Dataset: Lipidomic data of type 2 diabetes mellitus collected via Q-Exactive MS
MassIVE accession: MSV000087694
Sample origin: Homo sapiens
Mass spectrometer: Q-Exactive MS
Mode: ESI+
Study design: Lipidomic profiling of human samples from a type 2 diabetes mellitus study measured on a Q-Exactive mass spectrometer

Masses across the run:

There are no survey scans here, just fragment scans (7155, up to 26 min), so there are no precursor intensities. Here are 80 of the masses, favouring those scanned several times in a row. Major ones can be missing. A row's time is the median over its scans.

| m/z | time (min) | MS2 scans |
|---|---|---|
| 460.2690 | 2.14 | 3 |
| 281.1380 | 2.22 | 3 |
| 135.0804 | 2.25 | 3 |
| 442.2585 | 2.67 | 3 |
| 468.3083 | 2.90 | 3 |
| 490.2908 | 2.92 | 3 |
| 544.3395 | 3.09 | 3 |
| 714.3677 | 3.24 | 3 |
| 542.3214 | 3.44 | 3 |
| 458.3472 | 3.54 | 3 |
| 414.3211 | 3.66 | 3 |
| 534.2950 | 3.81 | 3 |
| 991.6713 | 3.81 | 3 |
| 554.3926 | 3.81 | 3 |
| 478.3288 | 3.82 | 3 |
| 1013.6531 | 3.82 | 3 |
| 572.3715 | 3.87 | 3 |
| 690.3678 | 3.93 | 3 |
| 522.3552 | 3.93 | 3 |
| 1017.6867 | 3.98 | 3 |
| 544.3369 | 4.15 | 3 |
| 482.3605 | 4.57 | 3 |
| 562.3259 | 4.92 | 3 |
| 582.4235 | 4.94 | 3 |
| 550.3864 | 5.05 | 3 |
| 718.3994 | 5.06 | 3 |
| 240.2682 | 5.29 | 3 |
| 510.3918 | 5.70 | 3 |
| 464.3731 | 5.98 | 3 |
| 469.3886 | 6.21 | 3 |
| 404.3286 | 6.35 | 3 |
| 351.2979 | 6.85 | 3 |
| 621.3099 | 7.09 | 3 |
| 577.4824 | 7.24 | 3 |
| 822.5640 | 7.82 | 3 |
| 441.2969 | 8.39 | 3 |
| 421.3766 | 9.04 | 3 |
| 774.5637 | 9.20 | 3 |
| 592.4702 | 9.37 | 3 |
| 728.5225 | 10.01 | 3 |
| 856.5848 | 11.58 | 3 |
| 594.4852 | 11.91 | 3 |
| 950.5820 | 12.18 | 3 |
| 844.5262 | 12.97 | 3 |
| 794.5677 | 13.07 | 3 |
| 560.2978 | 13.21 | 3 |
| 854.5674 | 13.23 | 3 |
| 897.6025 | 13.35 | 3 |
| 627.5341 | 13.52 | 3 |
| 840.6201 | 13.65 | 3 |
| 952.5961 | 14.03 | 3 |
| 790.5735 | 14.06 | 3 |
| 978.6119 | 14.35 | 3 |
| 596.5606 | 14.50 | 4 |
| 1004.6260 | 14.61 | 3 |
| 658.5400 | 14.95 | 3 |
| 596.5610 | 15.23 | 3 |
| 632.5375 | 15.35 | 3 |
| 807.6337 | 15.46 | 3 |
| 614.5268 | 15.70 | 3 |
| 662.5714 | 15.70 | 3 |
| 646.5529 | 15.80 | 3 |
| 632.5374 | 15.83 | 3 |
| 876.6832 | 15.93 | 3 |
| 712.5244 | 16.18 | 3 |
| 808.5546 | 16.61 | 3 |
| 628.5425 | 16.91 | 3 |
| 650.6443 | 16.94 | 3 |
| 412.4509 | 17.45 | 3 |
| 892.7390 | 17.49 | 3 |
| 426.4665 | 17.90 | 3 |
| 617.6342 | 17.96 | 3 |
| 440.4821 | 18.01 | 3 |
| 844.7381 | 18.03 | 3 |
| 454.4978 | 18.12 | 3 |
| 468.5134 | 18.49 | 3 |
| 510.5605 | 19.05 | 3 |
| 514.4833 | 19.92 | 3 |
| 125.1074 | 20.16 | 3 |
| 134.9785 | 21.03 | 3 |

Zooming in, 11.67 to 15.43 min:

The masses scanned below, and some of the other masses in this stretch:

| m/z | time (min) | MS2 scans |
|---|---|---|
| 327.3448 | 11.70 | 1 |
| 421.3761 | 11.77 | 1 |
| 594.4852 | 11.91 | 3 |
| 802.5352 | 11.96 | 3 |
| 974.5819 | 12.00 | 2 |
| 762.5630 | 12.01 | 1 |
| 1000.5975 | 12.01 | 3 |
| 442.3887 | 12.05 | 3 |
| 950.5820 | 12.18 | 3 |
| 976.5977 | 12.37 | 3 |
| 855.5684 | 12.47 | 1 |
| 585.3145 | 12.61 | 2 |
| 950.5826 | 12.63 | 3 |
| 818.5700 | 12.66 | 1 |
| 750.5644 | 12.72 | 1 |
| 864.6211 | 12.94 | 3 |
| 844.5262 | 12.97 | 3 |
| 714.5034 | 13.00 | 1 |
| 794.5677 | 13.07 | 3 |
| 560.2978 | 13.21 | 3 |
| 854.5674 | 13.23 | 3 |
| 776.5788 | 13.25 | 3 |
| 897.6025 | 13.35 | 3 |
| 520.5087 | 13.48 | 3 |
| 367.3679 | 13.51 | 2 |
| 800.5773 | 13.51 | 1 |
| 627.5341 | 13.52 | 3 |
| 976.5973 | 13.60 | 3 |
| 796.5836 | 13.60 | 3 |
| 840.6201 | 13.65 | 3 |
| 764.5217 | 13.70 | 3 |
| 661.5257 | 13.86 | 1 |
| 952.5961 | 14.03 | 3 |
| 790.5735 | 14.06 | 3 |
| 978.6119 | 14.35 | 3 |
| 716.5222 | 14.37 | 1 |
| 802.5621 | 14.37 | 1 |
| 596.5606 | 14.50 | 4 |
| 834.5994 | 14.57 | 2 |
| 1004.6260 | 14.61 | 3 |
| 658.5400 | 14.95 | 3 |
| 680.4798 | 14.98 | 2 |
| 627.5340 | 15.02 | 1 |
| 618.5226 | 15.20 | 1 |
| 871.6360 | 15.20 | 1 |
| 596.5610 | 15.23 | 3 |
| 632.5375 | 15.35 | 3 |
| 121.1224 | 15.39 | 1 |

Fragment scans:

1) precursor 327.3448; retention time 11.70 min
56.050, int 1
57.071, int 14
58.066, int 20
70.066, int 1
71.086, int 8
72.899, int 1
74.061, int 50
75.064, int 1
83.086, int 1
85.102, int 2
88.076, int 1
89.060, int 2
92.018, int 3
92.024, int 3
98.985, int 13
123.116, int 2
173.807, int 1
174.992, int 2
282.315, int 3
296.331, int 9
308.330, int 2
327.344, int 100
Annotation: Composition C21H44NO+; not identified further. The selected precursor is its M+1 isotope peak. Confidence 0.96.

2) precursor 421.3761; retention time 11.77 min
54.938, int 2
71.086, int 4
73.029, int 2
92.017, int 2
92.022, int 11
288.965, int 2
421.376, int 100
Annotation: Fragments with one fitting formula: 73.029 C3H5O2+, 71.086 C5H11+.

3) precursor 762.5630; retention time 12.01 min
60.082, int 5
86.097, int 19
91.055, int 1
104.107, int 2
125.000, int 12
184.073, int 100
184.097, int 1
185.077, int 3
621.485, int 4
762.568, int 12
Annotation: Tentatively the lipid PC 33:1;O (C41H81NO9P, [M]+). Confidence 0.87.
Fragment ions: 762.568 C41H81NO9P+ (precursor); 184.073 C5H15NO4P+; 125.000 C2H6O4P+; 86.097 C5H12N+; 60.082 C3H10N+

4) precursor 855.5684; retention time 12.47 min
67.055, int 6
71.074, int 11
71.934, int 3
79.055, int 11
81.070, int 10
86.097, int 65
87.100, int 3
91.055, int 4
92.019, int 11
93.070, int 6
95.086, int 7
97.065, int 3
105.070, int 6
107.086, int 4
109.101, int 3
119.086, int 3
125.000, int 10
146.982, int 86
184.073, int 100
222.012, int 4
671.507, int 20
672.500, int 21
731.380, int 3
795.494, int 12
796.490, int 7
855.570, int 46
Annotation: Tentative composition C48H82NNaO8P+. The selected precursor is its M+1 isotope peak. Confidence 0.73.

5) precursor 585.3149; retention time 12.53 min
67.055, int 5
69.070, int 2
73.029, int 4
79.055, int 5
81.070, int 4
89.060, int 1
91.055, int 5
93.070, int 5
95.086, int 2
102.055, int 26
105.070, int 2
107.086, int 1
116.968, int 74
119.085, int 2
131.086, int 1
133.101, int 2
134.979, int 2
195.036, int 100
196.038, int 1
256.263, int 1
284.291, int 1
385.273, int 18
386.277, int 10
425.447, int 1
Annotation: Fragments with one fitting formula: 102.055 C4H8NO2+, 93.070 C7H9+, 91.055 C7H7+.

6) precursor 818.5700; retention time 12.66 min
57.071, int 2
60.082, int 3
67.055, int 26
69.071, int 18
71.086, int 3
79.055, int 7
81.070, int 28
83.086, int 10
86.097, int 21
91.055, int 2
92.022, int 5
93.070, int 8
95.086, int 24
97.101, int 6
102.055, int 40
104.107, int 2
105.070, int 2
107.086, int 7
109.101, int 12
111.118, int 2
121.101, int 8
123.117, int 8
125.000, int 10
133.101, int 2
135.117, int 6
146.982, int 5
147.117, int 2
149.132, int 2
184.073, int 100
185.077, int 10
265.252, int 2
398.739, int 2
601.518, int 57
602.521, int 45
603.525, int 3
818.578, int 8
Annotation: Fragments with one fitting formula: 135.117 C10H15+, 123.117 C9H15+, 121.101 C9H13+, 109.101 C8H13+, 107.086 C8H11+, 102.055 C4H8NO2+, 97.101 C7H13+, 95.086 C7H11+, 93.070 C7H9+, 86.097 C5H12N+, 83.086 C6H11+, 81.070 C6H9+, 79.055 C6H7+, 69.071 C5H9+, 67.055 C5H7+.

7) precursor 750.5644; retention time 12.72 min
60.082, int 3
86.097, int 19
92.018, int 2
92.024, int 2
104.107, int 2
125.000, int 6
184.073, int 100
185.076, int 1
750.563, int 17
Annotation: Composition C40H81NO9P+; not identified further. Confidence 1.00.
Fragment ions: 750.563 C40H81NO9P+ (precursor); 184.073 C5H15NO4P+; 125.000 C2H6O4P+; 86.097 C5H12N+

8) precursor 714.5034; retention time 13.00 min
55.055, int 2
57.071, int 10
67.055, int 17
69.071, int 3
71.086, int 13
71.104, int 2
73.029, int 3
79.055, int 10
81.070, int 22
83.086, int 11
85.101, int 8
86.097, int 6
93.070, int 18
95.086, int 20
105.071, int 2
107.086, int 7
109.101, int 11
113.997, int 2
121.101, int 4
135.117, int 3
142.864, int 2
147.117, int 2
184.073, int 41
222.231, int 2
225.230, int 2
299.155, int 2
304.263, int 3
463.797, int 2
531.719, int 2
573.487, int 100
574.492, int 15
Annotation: Composition C39H73NO8P+; not identified further. Confidence 1.00.
Fragment ions: 184.073 C5H15NO4P+; 121.101 C9H13+; 109.101 C8H13+; 107.086 C8H11+; 95.086 C7H11+; 93.070 C7H9+; 86.097 C5H12N+; 85.101 C6H13+; 83.086 C6H11+; 81.070 C6H9+; 79.055 C6H7+; 71.086 C5H11+; 67.055 C5H7+; 57.071 C4H9+

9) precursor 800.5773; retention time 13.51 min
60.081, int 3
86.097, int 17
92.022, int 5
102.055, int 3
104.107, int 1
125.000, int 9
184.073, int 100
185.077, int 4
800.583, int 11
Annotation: Tentative composition C44H83NO9P+. Confidence 0.88.
Fragment ions: 800.583 C44H83NO9P+ (precursor); 184.073 C5H15NO4P+; 125.000 C2H6O4P+; 86.097 C5H12N+

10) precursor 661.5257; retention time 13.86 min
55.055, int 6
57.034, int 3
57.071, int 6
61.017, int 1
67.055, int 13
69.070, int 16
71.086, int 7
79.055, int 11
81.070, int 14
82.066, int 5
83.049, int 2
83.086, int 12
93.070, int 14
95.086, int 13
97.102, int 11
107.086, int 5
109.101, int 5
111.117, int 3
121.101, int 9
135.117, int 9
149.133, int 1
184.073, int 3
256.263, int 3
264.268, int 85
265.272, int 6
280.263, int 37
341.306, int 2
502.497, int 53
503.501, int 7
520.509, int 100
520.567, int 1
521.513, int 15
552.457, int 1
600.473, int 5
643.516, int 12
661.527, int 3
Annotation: Likely the lipid PE-Cer 34:1;O2 (C36H73N2O6P, [M+H]+). Confidence 0.79.
Fragment ions: 661.527 C36H74N2O6P+ (precursor); 520.509 C34H66NO2+; 135.117 C10H15+; 121.101 C9H13+; 109.101 C8H13+; 107.086 C8H11+; 97.102 C7H13+; 95.086 C7H11+; 93.070 C7H9+; 83.086 C6H11+; 82.066 C5H8N+; 81.070 C6H9+; 79.055 C6H7+; 71.086 C5H11+; 69.070 C5H9+; 67.055 C5H7+; 57.071 C4H9+; 55.055 C4H7+

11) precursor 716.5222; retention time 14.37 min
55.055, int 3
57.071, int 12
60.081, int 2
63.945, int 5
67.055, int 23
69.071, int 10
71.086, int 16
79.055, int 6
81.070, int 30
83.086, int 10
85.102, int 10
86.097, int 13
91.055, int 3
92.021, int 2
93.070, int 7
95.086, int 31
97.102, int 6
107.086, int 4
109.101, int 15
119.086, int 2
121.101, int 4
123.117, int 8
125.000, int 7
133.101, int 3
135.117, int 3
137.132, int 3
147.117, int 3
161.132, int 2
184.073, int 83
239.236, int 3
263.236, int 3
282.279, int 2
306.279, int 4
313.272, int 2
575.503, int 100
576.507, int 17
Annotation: Composition C39H75NO8P+; not identified further. Confidence 1.00.
Fragment ions: 306.279 C20H36NO+; 184.073 C5H15NO4P+; 125.000 C2H6O4P+; 123.117 C9H15+; 109.101 C8H13+; 97.102 C7H13+; 95.086 C7H11+; 93.070 C7H9+; 86.097 C5H12N+; 85.102 C6H13+; 83.086 C6H11+; 81.070 C6H9+; 79.055 C6H7+; 71.086 C5H11+; 69.071 C5H9+; 67.055 C5H7+; 57.071 C4H9+

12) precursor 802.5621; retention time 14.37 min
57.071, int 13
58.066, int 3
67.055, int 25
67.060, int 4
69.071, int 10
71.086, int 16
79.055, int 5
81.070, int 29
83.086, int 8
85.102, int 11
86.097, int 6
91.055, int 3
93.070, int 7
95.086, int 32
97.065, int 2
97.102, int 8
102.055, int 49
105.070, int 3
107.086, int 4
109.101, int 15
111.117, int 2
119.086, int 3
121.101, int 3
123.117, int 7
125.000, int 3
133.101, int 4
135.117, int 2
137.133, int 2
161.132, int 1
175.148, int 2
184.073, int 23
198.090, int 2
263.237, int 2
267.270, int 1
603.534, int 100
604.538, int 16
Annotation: Ion C43H81NO10P+, likely [M+H]+ of C43H80NO10P; structure open. Confidence 0.93.
Fragment ions: 184.073 C5H15NO4P+; 123.117 C9H15+; 109.101 C8H13+; 107.086 C8H11+; 102.055 C4H8NO2+; 97.102 C7H13+; 95.086 C7H11+; 93.070 C7H9+; 86.097 C5H12N+; 85.102 C6H13+; 83.086 C6H11+; 81.070 C6H9+; 79.055 C6H7+; 71.086 C5H11+; 69.071 C5H9+; 67.055 C5H7+; 57.071 C4H9+
Candidates for C43H80NO10P [M+H]+, with the chance of each: CCCCCC=CCC=CCCCCCCCC(=O)OC(COC(=O)CCCCCCCCCCCCCCCCC)COP(=O)(O)OCCNCC(=O)O (0.44); CCCCCCCCC=CCCCCCCCC(=O)OCC(COP(=O)(O)OCC(NC)C(=O)O)OC(=O)CCCCCCCC=CCCCCCCCC (0.07); CCCCCCCCC=CCCCCCCCC(=O)OCC(COP(=O)(O)OC(C)C(N)C(=O)O)OC(=O)CCCCCCCC=CCCCCCCCC (0.03); CCCCCCCCC=CCCCCCCCC(=O)OCC(COP(=O)(O)OCC(N)C(=O)OC)OC(=O)CCCCCCCC=CCCCCCCCC (0.03); something else (0.43)

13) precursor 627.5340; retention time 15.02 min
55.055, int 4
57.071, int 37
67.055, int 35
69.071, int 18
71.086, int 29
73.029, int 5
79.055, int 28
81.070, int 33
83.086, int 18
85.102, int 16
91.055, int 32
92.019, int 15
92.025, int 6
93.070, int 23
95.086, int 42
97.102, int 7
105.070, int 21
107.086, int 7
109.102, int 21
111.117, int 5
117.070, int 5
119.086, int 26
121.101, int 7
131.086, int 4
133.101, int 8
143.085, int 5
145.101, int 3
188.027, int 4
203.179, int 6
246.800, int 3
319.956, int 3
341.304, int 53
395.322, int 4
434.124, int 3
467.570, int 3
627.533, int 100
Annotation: Tentative composition C41H71O4+. Confidence 0.51.
Fragment ions: 627.533 C41H71O4+ (precursor); 203.179 C15H23+; 145.101 C11H13+; 133.101 C10H13+; 131.086 C10H11+; 121.101 C9H13+; 119.086 C9H11+; 117.070 C9H9+; 111.117 C8H15+; 109.102 C8H13+; 107.086 C8H11+; 105.070 C8H9+; 97.102 C7H13+; 95.086 C7H11+; 93.070 C7H9+; 92.025 C6H4O+•; 91.055 C7H7+; 85.102 C6H13+; 83.086 C6H11+; 81.070 C6H9+; 79.055 C6H7+; 73.029 C3H5O2+; 71.086 C5H11+; 69.071 C5H9+; 67.055 C5H7+; 57.071 C4H9+; 55.055 C4H7+

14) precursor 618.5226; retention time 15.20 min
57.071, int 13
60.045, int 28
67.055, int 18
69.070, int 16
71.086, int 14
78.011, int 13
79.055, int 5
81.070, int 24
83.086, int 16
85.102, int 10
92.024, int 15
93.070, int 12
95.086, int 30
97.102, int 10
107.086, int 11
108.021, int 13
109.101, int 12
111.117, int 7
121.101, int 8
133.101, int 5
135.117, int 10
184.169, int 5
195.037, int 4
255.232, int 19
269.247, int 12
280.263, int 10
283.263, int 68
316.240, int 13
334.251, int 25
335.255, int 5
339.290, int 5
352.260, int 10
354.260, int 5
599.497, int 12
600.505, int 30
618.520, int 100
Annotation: Fragments with one fitting formula: 135.117 C10H15+, 133.101 C10H13+, 121.101 C9H13+, 109.101 C8H13+, 107.086 C8H11+, 97.102 C7H13+, 95.086 C7H11+, 93.070 C7H9+, 85.102 C6H13+, 83.086 C6H11+, 81.070 C6H9+, 79.055 C6H7+, 71.086 C5H11+, 69.070 C5H9+.

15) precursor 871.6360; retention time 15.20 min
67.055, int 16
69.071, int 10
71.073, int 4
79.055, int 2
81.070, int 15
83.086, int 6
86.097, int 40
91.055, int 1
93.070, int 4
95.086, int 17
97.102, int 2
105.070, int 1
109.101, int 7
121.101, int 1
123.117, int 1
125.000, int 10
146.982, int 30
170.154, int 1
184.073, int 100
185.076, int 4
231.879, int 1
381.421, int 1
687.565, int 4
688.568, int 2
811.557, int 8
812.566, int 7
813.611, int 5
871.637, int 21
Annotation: Fragments with one fitting formula: 109.101 C8H13+, 95.086 C7H11+, 86.097 C5H12N+, 83.086 C6H11+, 81.070 C6H9+, 69.071 C5H9+, 67.055 C5H7+.

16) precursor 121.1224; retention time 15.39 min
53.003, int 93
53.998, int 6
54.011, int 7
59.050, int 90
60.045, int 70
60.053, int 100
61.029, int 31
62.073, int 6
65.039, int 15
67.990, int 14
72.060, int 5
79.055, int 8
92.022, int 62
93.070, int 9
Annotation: No annotation.

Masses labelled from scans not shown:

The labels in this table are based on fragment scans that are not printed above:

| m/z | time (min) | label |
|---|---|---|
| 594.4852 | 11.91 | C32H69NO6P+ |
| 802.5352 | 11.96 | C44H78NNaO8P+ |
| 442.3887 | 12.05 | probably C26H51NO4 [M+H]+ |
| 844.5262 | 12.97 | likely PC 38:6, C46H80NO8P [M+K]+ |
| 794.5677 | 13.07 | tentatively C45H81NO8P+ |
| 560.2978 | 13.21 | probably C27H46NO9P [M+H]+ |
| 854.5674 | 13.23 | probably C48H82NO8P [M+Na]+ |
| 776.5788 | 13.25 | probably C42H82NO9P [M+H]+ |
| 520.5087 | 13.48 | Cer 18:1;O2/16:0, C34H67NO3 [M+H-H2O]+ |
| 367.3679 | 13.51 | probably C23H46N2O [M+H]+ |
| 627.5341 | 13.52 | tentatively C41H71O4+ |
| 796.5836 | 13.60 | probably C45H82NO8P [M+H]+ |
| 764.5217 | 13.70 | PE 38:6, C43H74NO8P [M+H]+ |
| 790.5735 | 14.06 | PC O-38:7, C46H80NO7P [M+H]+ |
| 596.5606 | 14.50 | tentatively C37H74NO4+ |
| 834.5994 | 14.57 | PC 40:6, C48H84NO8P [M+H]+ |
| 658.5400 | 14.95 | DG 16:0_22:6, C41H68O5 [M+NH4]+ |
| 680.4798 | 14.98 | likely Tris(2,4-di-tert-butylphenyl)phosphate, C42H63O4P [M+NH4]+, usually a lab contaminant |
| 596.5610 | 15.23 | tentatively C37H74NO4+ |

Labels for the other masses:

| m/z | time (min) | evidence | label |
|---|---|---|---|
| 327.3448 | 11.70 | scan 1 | perhaps an isotope peak of C21H44NO+ |
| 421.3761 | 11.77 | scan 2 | unknown |
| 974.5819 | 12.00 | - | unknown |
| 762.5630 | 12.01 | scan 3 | tentatively PC 33:1;O, C41H81NO9P [M]+ |
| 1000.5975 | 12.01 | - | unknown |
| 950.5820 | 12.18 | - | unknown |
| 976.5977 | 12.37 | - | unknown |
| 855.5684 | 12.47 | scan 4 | perhaps an isotope peak of C48H82NNaO8P+ |
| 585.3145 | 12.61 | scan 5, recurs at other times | unknown (perhaps background, or a peak's tail) |
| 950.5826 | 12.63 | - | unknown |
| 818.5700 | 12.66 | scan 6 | unknown |
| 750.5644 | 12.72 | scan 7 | C40H81NO9P+ |
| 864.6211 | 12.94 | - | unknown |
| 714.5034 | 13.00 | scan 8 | C39H73NO8P+ |
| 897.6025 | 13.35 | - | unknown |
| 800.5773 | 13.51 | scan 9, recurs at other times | tentatively C44H83NO9P+ (perhaps background, or a peak's tail) |
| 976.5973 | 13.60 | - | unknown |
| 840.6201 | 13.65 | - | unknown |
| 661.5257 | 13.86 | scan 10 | likely PE-Cer 34:1;O2, C36H73N2O6P [M+H]+ |
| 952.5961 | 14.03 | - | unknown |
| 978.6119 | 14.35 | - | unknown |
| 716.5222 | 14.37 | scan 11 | C39H75NO8P+ |
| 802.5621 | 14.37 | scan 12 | probably C43H80NO10P [M+H]+ |
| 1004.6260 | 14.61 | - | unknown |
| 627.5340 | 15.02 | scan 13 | tentatively C41H71O4+ |
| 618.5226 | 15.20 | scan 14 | unknown |
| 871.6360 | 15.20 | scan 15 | unknown |
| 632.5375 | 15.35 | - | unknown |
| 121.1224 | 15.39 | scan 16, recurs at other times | unknown (perhaps background, or a peak's tail) |